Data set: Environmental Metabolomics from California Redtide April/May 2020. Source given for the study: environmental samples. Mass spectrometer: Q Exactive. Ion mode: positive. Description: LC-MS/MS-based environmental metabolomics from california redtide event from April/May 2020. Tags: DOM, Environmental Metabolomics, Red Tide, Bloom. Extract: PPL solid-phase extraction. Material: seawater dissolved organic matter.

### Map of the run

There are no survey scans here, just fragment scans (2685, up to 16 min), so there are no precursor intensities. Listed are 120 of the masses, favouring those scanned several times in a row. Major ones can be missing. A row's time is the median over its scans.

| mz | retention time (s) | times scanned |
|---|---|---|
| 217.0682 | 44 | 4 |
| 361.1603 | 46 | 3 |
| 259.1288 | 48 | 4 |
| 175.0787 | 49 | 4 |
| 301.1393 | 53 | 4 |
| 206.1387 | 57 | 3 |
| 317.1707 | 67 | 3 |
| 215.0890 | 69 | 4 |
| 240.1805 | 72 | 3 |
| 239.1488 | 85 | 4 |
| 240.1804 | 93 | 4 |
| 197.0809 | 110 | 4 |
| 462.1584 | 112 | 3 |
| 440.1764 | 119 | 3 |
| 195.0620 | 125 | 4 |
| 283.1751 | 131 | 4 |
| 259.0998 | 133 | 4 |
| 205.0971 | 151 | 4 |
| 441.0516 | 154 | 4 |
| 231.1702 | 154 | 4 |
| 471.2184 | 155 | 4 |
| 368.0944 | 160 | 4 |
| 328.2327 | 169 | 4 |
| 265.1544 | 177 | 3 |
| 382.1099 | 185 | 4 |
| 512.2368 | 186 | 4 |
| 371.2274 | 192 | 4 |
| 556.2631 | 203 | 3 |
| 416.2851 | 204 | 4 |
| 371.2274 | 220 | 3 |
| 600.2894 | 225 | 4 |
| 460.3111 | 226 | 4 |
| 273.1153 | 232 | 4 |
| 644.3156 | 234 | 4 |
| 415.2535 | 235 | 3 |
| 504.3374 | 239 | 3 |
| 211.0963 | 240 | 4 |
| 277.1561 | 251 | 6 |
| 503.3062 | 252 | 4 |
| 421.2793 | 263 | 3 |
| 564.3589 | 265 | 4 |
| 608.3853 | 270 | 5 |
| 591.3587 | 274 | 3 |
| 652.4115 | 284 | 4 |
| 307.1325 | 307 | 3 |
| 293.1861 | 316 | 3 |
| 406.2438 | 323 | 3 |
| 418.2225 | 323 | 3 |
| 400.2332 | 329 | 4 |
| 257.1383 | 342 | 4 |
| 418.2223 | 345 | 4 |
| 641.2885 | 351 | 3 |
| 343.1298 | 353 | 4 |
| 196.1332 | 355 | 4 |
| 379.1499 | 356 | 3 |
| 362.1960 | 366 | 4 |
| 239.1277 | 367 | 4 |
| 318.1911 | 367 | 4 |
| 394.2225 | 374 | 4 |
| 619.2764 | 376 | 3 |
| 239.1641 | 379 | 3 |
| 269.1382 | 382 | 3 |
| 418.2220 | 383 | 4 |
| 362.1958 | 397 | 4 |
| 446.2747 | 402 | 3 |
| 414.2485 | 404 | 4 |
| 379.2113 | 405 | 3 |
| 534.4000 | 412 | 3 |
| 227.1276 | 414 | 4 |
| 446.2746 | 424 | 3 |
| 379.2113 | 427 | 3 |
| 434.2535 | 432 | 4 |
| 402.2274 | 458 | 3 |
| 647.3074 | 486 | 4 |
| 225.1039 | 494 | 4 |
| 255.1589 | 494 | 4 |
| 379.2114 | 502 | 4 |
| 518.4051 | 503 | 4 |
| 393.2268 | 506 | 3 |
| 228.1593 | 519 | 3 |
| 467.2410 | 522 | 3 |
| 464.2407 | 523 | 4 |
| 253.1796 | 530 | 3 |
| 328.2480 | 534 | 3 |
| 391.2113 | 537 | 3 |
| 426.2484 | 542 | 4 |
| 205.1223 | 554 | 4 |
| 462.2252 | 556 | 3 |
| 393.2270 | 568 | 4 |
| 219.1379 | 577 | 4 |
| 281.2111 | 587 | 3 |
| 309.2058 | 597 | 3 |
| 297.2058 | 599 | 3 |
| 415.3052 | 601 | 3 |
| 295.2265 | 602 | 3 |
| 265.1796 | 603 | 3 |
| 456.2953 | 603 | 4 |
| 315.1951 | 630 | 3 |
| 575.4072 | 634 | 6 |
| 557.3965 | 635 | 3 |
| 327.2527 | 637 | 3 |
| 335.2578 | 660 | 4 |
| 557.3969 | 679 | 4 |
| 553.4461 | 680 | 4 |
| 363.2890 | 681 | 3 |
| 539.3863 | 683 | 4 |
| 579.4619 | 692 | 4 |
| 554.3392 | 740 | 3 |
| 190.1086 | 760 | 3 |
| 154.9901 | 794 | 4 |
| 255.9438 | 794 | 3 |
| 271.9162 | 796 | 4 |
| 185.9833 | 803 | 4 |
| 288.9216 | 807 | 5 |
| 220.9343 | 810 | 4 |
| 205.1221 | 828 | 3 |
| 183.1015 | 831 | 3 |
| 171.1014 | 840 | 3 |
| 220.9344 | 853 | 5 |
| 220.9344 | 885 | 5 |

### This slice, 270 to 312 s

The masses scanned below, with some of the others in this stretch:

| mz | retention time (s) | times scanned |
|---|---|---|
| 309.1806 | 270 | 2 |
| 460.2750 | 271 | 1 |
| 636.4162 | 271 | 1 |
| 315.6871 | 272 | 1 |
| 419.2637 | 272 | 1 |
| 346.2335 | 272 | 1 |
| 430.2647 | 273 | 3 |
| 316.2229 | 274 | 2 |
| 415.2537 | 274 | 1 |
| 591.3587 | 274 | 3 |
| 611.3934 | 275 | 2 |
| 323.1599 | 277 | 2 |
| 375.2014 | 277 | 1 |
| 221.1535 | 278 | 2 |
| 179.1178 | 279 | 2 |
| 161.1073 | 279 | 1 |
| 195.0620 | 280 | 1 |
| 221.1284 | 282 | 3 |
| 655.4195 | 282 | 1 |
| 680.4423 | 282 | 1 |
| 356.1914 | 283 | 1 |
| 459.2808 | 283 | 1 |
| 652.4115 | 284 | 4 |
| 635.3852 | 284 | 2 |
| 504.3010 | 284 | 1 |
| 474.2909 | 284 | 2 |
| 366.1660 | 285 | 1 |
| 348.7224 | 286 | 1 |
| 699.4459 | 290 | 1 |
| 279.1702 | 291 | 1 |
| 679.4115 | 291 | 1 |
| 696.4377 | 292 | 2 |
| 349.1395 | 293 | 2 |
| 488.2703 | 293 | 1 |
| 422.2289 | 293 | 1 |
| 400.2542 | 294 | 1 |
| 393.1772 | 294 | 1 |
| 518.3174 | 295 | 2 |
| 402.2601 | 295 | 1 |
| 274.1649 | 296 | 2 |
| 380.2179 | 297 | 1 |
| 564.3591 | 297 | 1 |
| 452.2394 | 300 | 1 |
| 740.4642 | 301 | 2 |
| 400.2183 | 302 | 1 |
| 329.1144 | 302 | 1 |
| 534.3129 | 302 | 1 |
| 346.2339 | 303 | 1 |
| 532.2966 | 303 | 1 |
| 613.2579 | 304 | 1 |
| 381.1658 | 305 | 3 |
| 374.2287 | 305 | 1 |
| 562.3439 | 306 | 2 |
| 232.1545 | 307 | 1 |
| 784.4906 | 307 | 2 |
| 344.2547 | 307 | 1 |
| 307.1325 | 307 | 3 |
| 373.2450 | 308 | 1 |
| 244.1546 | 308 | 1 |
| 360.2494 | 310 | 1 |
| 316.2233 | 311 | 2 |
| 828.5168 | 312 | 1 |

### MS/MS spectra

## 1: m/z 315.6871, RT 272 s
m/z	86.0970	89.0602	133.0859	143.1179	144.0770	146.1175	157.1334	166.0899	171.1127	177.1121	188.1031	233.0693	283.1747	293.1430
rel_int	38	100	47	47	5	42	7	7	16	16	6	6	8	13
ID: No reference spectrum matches. No formula scored well. Fragments with one fitting formula: 89.0602 C4H9O2+, 86.0970 C5H12N+. Often a marker: 89.0602 (polyethylene glycol unit), 86.0970 (leucine or isoleucine immonium); isomers are possible.

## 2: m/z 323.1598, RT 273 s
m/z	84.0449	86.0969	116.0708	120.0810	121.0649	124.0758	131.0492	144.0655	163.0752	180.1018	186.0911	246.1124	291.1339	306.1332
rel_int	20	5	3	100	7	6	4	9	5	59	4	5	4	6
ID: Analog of 3-amino-4-((1-methoxy-1-oxo-3-phenylpropan-2-yl)amino)-2-oxobutanoic acid pentanoyl chloride (CCCCC(=O)NC(CNC(Cc1ccccc1)C(=O)OC)C(=O)C(=O)O); mass difference -56.0262, -C3H4O. Likely C16H22N2O5, observed as [M+H]+. The link is tentative.
Peaks: 116.0708 C5H10NO2+ | 120.0810 C8H10N+ | 121.0649 C8H9O+ | 124.0758 C7H10NO+ (loss of C9H13NO4) | 131.0492 C9H7O+ (loss of C7H16N2O4) | 144.0655 C6H10NO3+ (loss of C10H13NO2) | 163.0752 C10H11O2+ (loss of C6H12N2O3) | 180.1018 C10H14NO2+ (loss of C6H9NO3)

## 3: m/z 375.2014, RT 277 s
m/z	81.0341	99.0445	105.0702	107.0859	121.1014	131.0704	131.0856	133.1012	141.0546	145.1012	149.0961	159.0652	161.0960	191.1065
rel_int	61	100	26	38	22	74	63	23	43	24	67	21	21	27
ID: Precursor ion composition C18H31O8+; no structure assigned.
Peaks: 81.0341 C5H5O+ | 99.0445 C5H7O2+ | 105.0702 C8H9+ | 107.0859 C8H11+ | 131.0704 C6H11O3+ | 131.0856 C10H11+ | 141.0546 C7H9O3+ | 145.1012 C11H13+ | 149.0961 C10H13O+ | 159.0652 C7H11O4+ | 161.0960 C11H13O+ | 191.1065 C12H15O2+

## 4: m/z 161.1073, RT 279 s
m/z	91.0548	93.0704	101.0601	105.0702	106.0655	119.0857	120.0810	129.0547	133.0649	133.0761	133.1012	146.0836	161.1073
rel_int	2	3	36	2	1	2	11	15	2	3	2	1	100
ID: Tentative composition C10H13N2+.

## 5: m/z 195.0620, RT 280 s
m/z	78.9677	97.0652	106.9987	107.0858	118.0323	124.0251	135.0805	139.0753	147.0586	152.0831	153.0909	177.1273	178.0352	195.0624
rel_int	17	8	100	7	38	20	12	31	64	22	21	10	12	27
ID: C6H15N2OS2+; most likely C6H14N2OS2 as [M+H]+. No structure assigned. (p = 0.94). Likely class: Carboxylic acids and derivatives.
Structure candidates for C6H14N2OS2 [M+H]+, most likely first: 21% CSSCCNC(=O)CCN (in silico) | 79% not listed
Peaks: 78.9677 CH3S2+ (loss of C5H12N2O) | 97.0652 C6H9O+ | 106.9987 C3H7S2+ (loss of C3H8N2O) | 118.0323 C4H8NOS+ (loss of C2H7NS) | 124.0251 C3H10NS2+ (loss of C3H5NO) | 147.0586 C5H11N2OS+ (loss of CH4S) | 178.0352 C6H12NOS2+ (loss of NH3) | 195.0624 precursor

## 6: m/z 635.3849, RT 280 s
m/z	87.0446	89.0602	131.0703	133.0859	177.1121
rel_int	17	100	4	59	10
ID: Likely HO-PEG14-OH, OCCOCCOCCOCCOCCOCCOCCOCCOCCOCCOCCOCCOCCOCCO (C28H58O15, [M+H]+). (p = 0.83). Likely class: Organooxygen compounds.
Structure candidates for C28H58O15 [M+H]+, most likely first: 83% HO-PEG14-OH, OCCOCCOCCOCCOCCOCCOCCOCCOCCOCCOCCOCCOCCOCCO | 17% not listed
Peaks: 87.0446 C4H7O2+ | 89.0602 C4H9O2+ (*CCOCCO) | 131.0703 C6H11O3+ | 177.1121 C8H17O4+ (*CCOCCOCCOCCO)

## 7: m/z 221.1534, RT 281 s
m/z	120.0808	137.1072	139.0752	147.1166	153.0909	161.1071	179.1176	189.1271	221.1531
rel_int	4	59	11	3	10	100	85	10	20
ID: Tentative composition C14H21O2+. Some main peaks are unassigned, so the spectrum may be mixed.

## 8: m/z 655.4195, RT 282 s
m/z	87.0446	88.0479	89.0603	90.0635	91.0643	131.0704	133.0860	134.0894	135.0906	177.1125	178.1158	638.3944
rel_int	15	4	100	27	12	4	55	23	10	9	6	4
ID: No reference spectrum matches. Ranked ion formulas (unconfirmed): C39H59O8+, score 0.46. Fragments with one fitting formula: 89.0603 C4H9O2+, 87.0446 C4H7O2+. Often a marker: 89.0603 (polyethylene glycol unit); isomers are possible.

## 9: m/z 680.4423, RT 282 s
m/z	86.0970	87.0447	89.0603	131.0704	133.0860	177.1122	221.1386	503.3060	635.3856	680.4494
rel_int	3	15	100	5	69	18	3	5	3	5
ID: C30H66NO15+; most likely C30H62O15 as [M+NH4]+. No structure assigned. (p = 0.87). Likely class: Organooxygen compounds.
Structure candidates for C30H62O15 [M+NH4]+, most likely first: 43% CCOCCOCCOCCOCCOCCOCCOCCOCCOCCOCCOCCOCCOCCOCCO | 17% OCCOCCOCCOCCOCCOCCOCCCCOCCOCCOCCOCCOCCOCCOCCO | 40% not listed
Peaks: 87.0447 C4H7O2+ | 89.0603 C4H9O2+ | 131.0704 C6H11O3+ | 177.1122 C8H17O4+ | 503.3060 C22H47O12+ (loss of C8H19NO3) | 680.4494 precursor

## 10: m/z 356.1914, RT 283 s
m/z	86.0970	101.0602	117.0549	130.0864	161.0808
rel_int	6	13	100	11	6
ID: Tentative composition C14H30NO9+. (p = 0.59).
Peaks: 101.0602 C5H9O2+ | 117.0549 C5H9O3+ | 161.0808 C7H13O4+ (loss of C7H17NO5)

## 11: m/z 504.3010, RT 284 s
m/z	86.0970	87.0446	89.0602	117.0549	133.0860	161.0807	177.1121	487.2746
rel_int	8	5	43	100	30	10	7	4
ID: Ion formula C21H46NO12+; adduct and structure open. (p = 1.00). Likely class: Carboxylic acids and derivatives.
Peaks: 87.0446 C4H7O2+ | 89.0602 C4H9O2+ | 117.0549 C5H9O3+ | 161.0807 C7H13O4+ | 177.1121 C8H17O4+

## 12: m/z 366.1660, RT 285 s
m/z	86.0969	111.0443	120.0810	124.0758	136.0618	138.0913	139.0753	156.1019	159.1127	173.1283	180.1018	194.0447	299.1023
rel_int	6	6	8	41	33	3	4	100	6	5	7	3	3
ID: Tentative composition C17H24N3O6+. Another ion of the same compound would help confirm this. (p = 0.66).
Peaks: 86.0969 C5H12N+ | 111.0443 C6H7O2+ | 120.0810 C8H10N+ | 124.0758 C7H10NO+ | 156.1019 C8H14NO2+ | 159.1127 C7H15N2O2+ | 173.1283 C8H17N2O2+ (loss of C9H7NO4) | 180.1018 C10H14NO2+ (loss of C7H10N2O4)

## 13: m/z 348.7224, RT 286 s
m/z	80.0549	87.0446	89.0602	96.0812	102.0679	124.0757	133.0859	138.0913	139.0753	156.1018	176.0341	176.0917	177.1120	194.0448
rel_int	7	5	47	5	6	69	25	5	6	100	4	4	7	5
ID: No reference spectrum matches. No formula scored well. Fragments with one fitting formula: 124.0757 C7H10NO+, 89.0602 C4H9O2+. Often a marker: 89.0602 (polyethylene glycol unit); isomers are possible.

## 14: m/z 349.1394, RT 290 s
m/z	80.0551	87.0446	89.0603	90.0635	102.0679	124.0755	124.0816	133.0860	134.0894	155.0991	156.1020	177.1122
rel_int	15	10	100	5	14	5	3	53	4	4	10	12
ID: C17H21N2O6+; most likely C17H20N2O6 as [M+H]+. No structure assigned. A better scan would help confirm this. (p = 0.77).
Peaks: 87.0446 C4H7O2+ | 89.0603 C4H9O2+ | 124.0755 C7H10NO+ | 156.1020 C8H14NO2+ (loss of C9H7NO4)

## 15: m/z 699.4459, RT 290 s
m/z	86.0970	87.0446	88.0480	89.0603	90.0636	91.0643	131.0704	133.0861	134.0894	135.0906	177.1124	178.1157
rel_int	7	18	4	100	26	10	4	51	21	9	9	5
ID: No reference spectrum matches. No formula scored well. Fragments with one fitting formula: 89.0603 C4H9O2+, 87.0446 C4H7O2+, 86.0970 C5H12N+. Often a marker: 89.0603 (polyethylene glycol unit); isomers are possible.

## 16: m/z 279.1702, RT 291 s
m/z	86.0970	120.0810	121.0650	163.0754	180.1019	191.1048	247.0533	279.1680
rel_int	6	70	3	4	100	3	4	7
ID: C15H23N2O3+; most likely C15H22N2O3 as [M+H]+. No structure assigned. (p = 0.95). Likely class: Carboxylic acids and derivatives.
Structure candidates for C15H22N2O3 [M+H]+, most likely first: 19% COC(=O)C(Cc1ccccc1)NC(=O)C(N)C(C)C | 81% not listed
Peaks: 86.0970 C5H12N+ (loss of C10H11NO3) | 120.0810 C8H10N+ (loss of C7H13NO3) | 180.1019 C10H14NO2+ (loss of C5H9NO) | 279.1680 precursor

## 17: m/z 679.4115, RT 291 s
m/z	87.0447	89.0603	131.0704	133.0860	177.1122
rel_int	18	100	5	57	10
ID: Likely HO-PEG15-OH, OCCOCCOCCOCCOCCOCCOCCOCCOCCOCCOCCOCCOCCOCCOCCO (C30H62O16, [M+H]+). (p = 0.86).
Structure candidates for C30H62O16 [M+H]+, most likely first: 86% HO-PEG15-OH, OCCOCCOCCOCCOCCOCCOCCOCCOCCOCCOCCOCCOCCOCCOCCO | 14% not listed
Peaks: 87.0447 C4H7O2+ | 89.0603 C4H9O2+ (*CCOCCO) | 131.0704 C6H11O3+ | 177.1122 C8H17O4+ (*CCOCCOCCOCCO)

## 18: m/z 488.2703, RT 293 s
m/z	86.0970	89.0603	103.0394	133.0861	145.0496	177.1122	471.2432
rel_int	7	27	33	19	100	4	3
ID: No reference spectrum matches. No formula scored well. Fragments with one fitting formula: 145.0496 C6H9O4+, 103.0394 C4H7O3+, 89.0603 C4H9O2+, 86.0970 C5H12N+. Often a marker: 89.0603 (polyethylene glycol unit); isomers are possible.

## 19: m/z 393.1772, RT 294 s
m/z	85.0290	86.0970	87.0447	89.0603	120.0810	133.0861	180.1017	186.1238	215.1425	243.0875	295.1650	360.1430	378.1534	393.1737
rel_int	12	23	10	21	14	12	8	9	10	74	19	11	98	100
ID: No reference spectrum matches. Ranked ion formulas (unconfirmed): C18H25N4O6+, score 0.42. Fragments with one fitting formula: 120.0810 C8H10N+, 89.0603 C4H9O2+, 87.0447 C4H7O2+, 86.0970 C5H12N+, 85.0290 C4H5O2+. Often a marker: 89.0603 (polyethylene glycol unit), 86.0970 (leucine or isoleucine immonium); isomers are possible.

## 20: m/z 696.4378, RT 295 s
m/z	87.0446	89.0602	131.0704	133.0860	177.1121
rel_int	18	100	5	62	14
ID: Elutes with scan 17, and together they fit one molecule, C30H62O16, as [M+H]+ there and [M+NH4]+ here. Likely HO-PEG15-OH, OCCOCCOCCOCCOCCOCCOCCOCCOCCOCCOCCOCCOCCOCCOCCO (C30H62O16, [M+NH4]+). (p = 0.89).
Structure candidates for C30H62O16 [M+NH4]+, most likely first: 89% HO-PEG15-OH, OCCOCCOCCOCCOCCOCCOCCOCCOCCOCCOCCOCCOCCOCCOCCO | 11% not listed
Peaks: 87.0446 C4H7O2+ | 89.0602 C4H9O2+ (*CCOCCO) | 131.0704 C6H11O3+ | 177.1121 C8H17O4+ (*CCOCCOCCOCCO)

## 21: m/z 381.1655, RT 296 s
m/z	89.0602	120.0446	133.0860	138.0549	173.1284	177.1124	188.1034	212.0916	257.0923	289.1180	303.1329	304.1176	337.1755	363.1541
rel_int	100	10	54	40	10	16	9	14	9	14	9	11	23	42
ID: C18H25N2O7+; most likely C18H24N2O7 as [M+H]+. No structure assigned. (p = 0.83).
Peaks: 89.0602 C4H9O2+ | 120.0446 C7H6NO+ | 138.0549 C7H8NO2+ | 173.1284 C8H17N2O2+ | 177.1124 C8H17O4+ | 212.0916 C10H14NO4+ (loss of C8H11NO3) | 289.1180 C15H17N2O4+ (loss of C3H8O3) | 304.1176 C16H18NO5+ (loss of C2H7NO2) | 337.1755 C17H25N2O5+ (loss of CO2)

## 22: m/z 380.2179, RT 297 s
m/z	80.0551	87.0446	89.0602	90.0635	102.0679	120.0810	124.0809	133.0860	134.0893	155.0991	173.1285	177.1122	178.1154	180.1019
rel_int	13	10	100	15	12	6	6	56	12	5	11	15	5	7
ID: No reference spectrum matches. Ranked ion formulas (unconfirmed): C19H30N3O5+, score 0.37. Fragments with one fitting formula: 173.1285 C8H17N2O2+, 120.0810 C8H10N+, 89.0602 C4H9O2+, 87.0446 C4H7O2+. Often a marker: 89.0602 (polyethylene glycol unit); isomers are possible.

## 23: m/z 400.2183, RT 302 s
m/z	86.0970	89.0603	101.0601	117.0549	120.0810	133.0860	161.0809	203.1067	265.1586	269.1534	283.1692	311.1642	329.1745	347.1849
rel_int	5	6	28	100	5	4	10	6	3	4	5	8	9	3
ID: Tentative composition C16H34NO10+. A better scan would help confirm this. (p = 0.68).
Peaks: 89.0603 C4H9O2+ | 101.0601 C5H9O2+ | 117.0549 C5H9O3+ | 161.0809 C7H13O4+ | 203.1067 C13H15O2+

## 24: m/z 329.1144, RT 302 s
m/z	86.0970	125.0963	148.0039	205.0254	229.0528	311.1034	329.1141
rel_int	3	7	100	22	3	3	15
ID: Tentative composition C12H22N2NaO5S+. (p = 0.70).
Structure candidates for C12H22N2O5S [M+Na]+, most likely first: 18% CCCCCC=CC(=O)NCC(=O)NCCS(=O)(=O)O (in silico) | 82% not listed
Peaks: 125.0963 C8H13O+ | 205.0254 C4H10N2NaO4S+ (loss of C8H12O) | 329.1141 precursor

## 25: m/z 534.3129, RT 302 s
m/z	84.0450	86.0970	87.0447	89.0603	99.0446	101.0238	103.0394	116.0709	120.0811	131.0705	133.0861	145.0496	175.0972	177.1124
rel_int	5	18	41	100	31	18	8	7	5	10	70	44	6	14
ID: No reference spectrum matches. No formula scored well. Fragments with one fitting formula: 145.0496 C6H9O4+, 131.0705 C6H11O3+, 120.0811 C8H10N+, 116.0709 C5H10NO2+, 103.0394 C4H7O3+, 101.0238 C4H5O3+, 99.0446 C5H7O2+, 89.0603 C4H9O2+, 87.0447 C4H7O2+, 86.0970 C5H12N+. Often a marker: 89.0603 (polyethylene glycol unit), 86.0970 (leucine or isoleucine immonium); isomers are possible.

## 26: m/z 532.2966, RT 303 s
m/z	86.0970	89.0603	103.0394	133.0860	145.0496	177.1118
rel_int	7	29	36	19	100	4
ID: Tentative composition C22H46NO13+. The call may need more than this one scan. (p = 0.66).
Structure candidates for C22H42O13 [M+NH4]+, most likely first: 8% O=C(O)CCC(=O)OCCOCCOCCOCCOCCOCCOCCOCCOCCO (in silico) | 6% O=C(O)CCOCCOCCOCCOCCOCCOCCOCCOCCOCCC(=O)O | 86% not listed
Peaks: 89.0603 C4H9O2+ | 103.0394 C4H7O3+ | 145.0496 C6H9O4+ | 177.1118 C8H17O4+

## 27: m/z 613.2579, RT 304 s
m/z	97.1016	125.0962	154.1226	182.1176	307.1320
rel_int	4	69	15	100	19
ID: Tentative composition C24H45N4O10S2+. Another ion of the same compound would help confirm this. (p = 0.55).
Peaks: 125.0962 C8H13O+ | 154.1226 C9H16NO+ | 182.1176 C10H16NO2+

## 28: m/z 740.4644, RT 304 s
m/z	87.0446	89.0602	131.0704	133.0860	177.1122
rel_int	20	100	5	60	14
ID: Likely HO-PEG16-OH, OCCOCCOCCOCCOCCOCCOCCOCCOCCOCCOCCOCCOCCOCCOCCOCCO (C32H66O17, [M+NH4]+). (p = 0.84). Likely class: Organooxygen compounds.
Structure candidates for C32H66O17 [M+NH4]+, most likely first: 84% HO-PEG16-OH, OCCOCCOCCOCCOCCOCCOCCOCCOCCOCCOCCOCCOCCOCCOCCOCCO | 16% not listed
Peaks: 87.0446 C4H7O2+ | 89.0602 C4H9O2+ (*CCOCCO) | 131.0704 C6H11O3+ | 177.1122 C8H17O4+ (*CCOCCOCCOCCO)

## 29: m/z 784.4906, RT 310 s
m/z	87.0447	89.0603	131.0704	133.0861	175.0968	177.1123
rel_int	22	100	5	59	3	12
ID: Likely HO-PEG17-OH, OCCOCCOCCOCCOCCOCCOCCOCCOCCOCCOCCOCCOCCOCCOCCOCCOCCO (C34H70O18, [M+NH4]+). (p = 0.87). Likely class: Organooxygen compounds.
Structure candidates for C34H70O18 [M+NH4]+, most likely first: 87% HO-PEG17-OH, OCCOCCOCCOCCOCCOCCOCCOCCOCCOCCOCCOCCOCCOCCOCCOCCOCCO | 13% not listed
Peaks: 87.0447 C4H7O2+ | 89.0603 C4H9O2+ (*CCOCCO) | 131.0704 C6H11O3+ | 177.1123 C8H17O4+ (*CCOCCOCCOCCO)

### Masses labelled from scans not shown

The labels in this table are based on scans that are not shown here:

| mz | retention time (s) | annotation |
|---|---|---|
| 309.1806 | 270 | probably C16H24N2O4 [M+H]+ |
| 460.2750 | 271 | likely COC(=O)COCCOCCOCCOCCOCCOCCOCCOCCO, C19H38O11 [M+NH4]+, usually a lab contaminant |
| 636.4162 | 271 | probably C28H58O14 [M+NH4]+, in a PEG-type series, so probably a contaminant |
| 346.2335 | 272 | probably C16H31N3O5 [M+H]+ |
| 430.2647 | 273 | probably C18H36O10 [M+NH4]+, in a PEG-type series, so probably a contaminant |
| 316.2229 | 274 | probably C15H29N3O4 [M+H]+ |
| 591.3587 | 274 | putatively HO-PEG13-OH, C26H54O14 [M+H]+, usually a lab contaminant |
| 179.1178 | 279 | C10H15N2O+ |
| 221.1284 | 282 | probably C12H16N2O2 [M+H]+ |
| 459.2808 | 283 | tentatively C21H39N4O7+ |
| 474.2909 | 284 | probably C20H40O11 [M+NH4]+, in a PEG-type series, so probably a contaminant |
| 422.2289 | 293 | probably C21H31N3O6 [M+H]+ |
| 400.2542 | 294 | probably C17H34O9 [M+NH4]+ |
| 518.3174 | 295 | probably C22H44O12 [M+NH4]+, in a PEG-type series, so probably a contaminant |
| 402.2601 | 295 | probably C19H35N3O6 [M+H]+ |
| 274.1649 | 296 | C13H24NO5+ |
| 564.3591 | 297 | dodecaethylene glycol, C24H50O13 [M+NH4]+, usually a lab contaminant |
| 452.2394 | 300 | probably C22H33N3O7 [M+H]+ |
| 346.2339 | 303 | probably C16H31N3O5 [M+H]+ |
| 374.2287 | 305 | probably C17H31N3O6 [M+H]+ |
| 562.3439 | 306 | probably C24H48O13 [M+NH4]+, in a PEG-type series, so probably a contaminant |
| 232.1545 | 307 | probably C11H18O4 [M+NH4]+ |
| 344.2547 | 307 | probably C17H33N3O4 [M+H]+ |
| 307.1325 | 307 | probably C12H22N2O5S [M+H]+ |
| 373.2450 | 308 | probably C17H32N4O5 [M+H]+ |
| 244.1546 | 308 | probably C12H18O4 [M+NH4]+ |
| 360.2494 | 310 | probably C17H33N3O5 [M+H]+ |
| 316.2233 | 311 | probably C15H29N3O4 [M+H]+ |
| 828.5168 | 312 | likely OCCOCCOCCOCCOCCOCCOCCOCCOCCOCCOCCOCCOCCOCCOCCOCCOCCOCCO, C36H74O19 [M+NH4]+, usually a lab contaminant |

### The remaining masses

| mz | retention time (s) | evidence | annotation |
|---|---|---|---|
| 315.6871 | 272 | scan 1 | not assigned |
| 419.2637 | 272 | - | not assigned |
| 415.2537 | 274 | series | likely a PEG-type polymer or detergent, in a series 44.026 Da apart in neutral mass |
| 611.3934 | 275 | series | likely a PEG-type polymer or detergent, in a series 44.026 Da apart in neutral mass |
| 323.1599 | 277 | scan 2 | probably C16H22N2O5 [M+H]+ |
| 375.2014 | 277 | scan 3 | C18H31O8+ |
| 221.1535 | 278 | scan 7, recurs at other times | tentatively C14H21O2+ (the spectrum may be mixed) (perhaps background, or a peak's tail) |
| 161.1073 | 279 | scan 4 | tentatively C10H13N2+ |
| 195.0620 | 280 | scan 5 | probably C6H14N2OS2 [M+H]+ |
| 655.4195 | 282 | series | likely a PEG-type polymer or detergent, in a series 44.026 Da apart in neutral mass |
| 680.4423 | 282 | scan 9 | probably C30H62O15 [M+NH4]+, in a PEG-type series, so probably a contaminant |
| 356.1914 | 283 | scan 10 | tentatively C14H30NO9+, in a PEG-type series, so probably a contaminant |
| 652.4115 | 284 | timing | probably [M+NH4]+ of the molecule that gives 635.3852 (likely HO-PEG14-OH), usually a lab contaminant |
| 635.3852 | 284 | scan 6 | likely HO-PEG14-OH, C28H58O15 [M+H]+, usually a lab contaminant |
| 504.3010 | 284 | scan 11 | C21H46NO12+, in a PEG-type series, so probably a contaminant |
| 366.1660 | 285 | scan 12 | tentatively C17H24N3O6+ |
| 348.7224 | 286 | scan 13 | not assigned |
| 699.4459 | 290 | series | likely a PEG-type polymer or detergent, in a series 44.026 Da apart in neutral mass |
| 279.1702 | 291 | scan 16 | probably C15H22N2O3 [M+H]+ |
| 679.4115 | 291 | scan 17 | likely HO-PEG15-OH, C30H62O16 [M+H]+, usually a lab contaminant |
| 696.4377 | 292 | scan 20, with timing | probably [M+NH4]+ of the molecule that gives 679.4115 (likely HO-PEG15-OH), usually a lab contaminant |
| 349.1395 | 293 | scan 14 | probably C17H20N2O6 [M+H]+ |
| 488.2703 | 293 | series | likely a PEG-type polymer or detergent, in a series 44.026 Da apart in neutral mass |
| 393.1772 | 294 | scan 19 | not assigned |
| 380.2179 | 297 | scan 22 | not assigned |
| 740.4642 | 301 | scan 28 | likely HO-PEG16-OH, C32H66O17 [M+NH4]+, usually a lab contaminant |
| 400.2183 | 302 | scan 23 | tentatively C16H34NO10+, in a PEG-type series, so probably a contaminant |
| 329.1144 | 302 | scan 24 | tentatively C12H22N2NaO5S+ |
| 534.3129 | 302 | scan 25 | not assigned |
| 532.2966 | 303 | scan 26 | tentatively C22H46NO13+, in a PEG-type series, so probably a contaminant |
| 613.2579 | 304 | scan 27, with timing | probably [2M+H]+ of the molecule that gives 307.1325 (C12H22N2O5S) |
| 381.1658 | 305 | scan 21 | probably C18H24N2O7 [M+H]+ |
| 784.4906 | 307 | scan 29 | likely HO-PEG17-OH, C34H70O18 [M+NH4]+, usually a lab contaminant |

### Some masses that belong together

- At 284 s, 2 masses probably come from one molecule, likely HO-PEG14-OH (C28H58O15), usually a lab contaminant: 635.3852 [M+H]+ and 652.4115 [M+NH4]+.
- At 291 s, 2 masses probably come from one molecule, likely HO-PEG15-OH (C30H62O16), usually a lab contaminant: 679.4115 [M+H]+ and 696.4377 [M+NH4]+.
- At 307 s, 2 masses probably come from one molecule, C12H22N2O5S: 307.1325 [M+H]+ and 613.2579 [2M+H]+.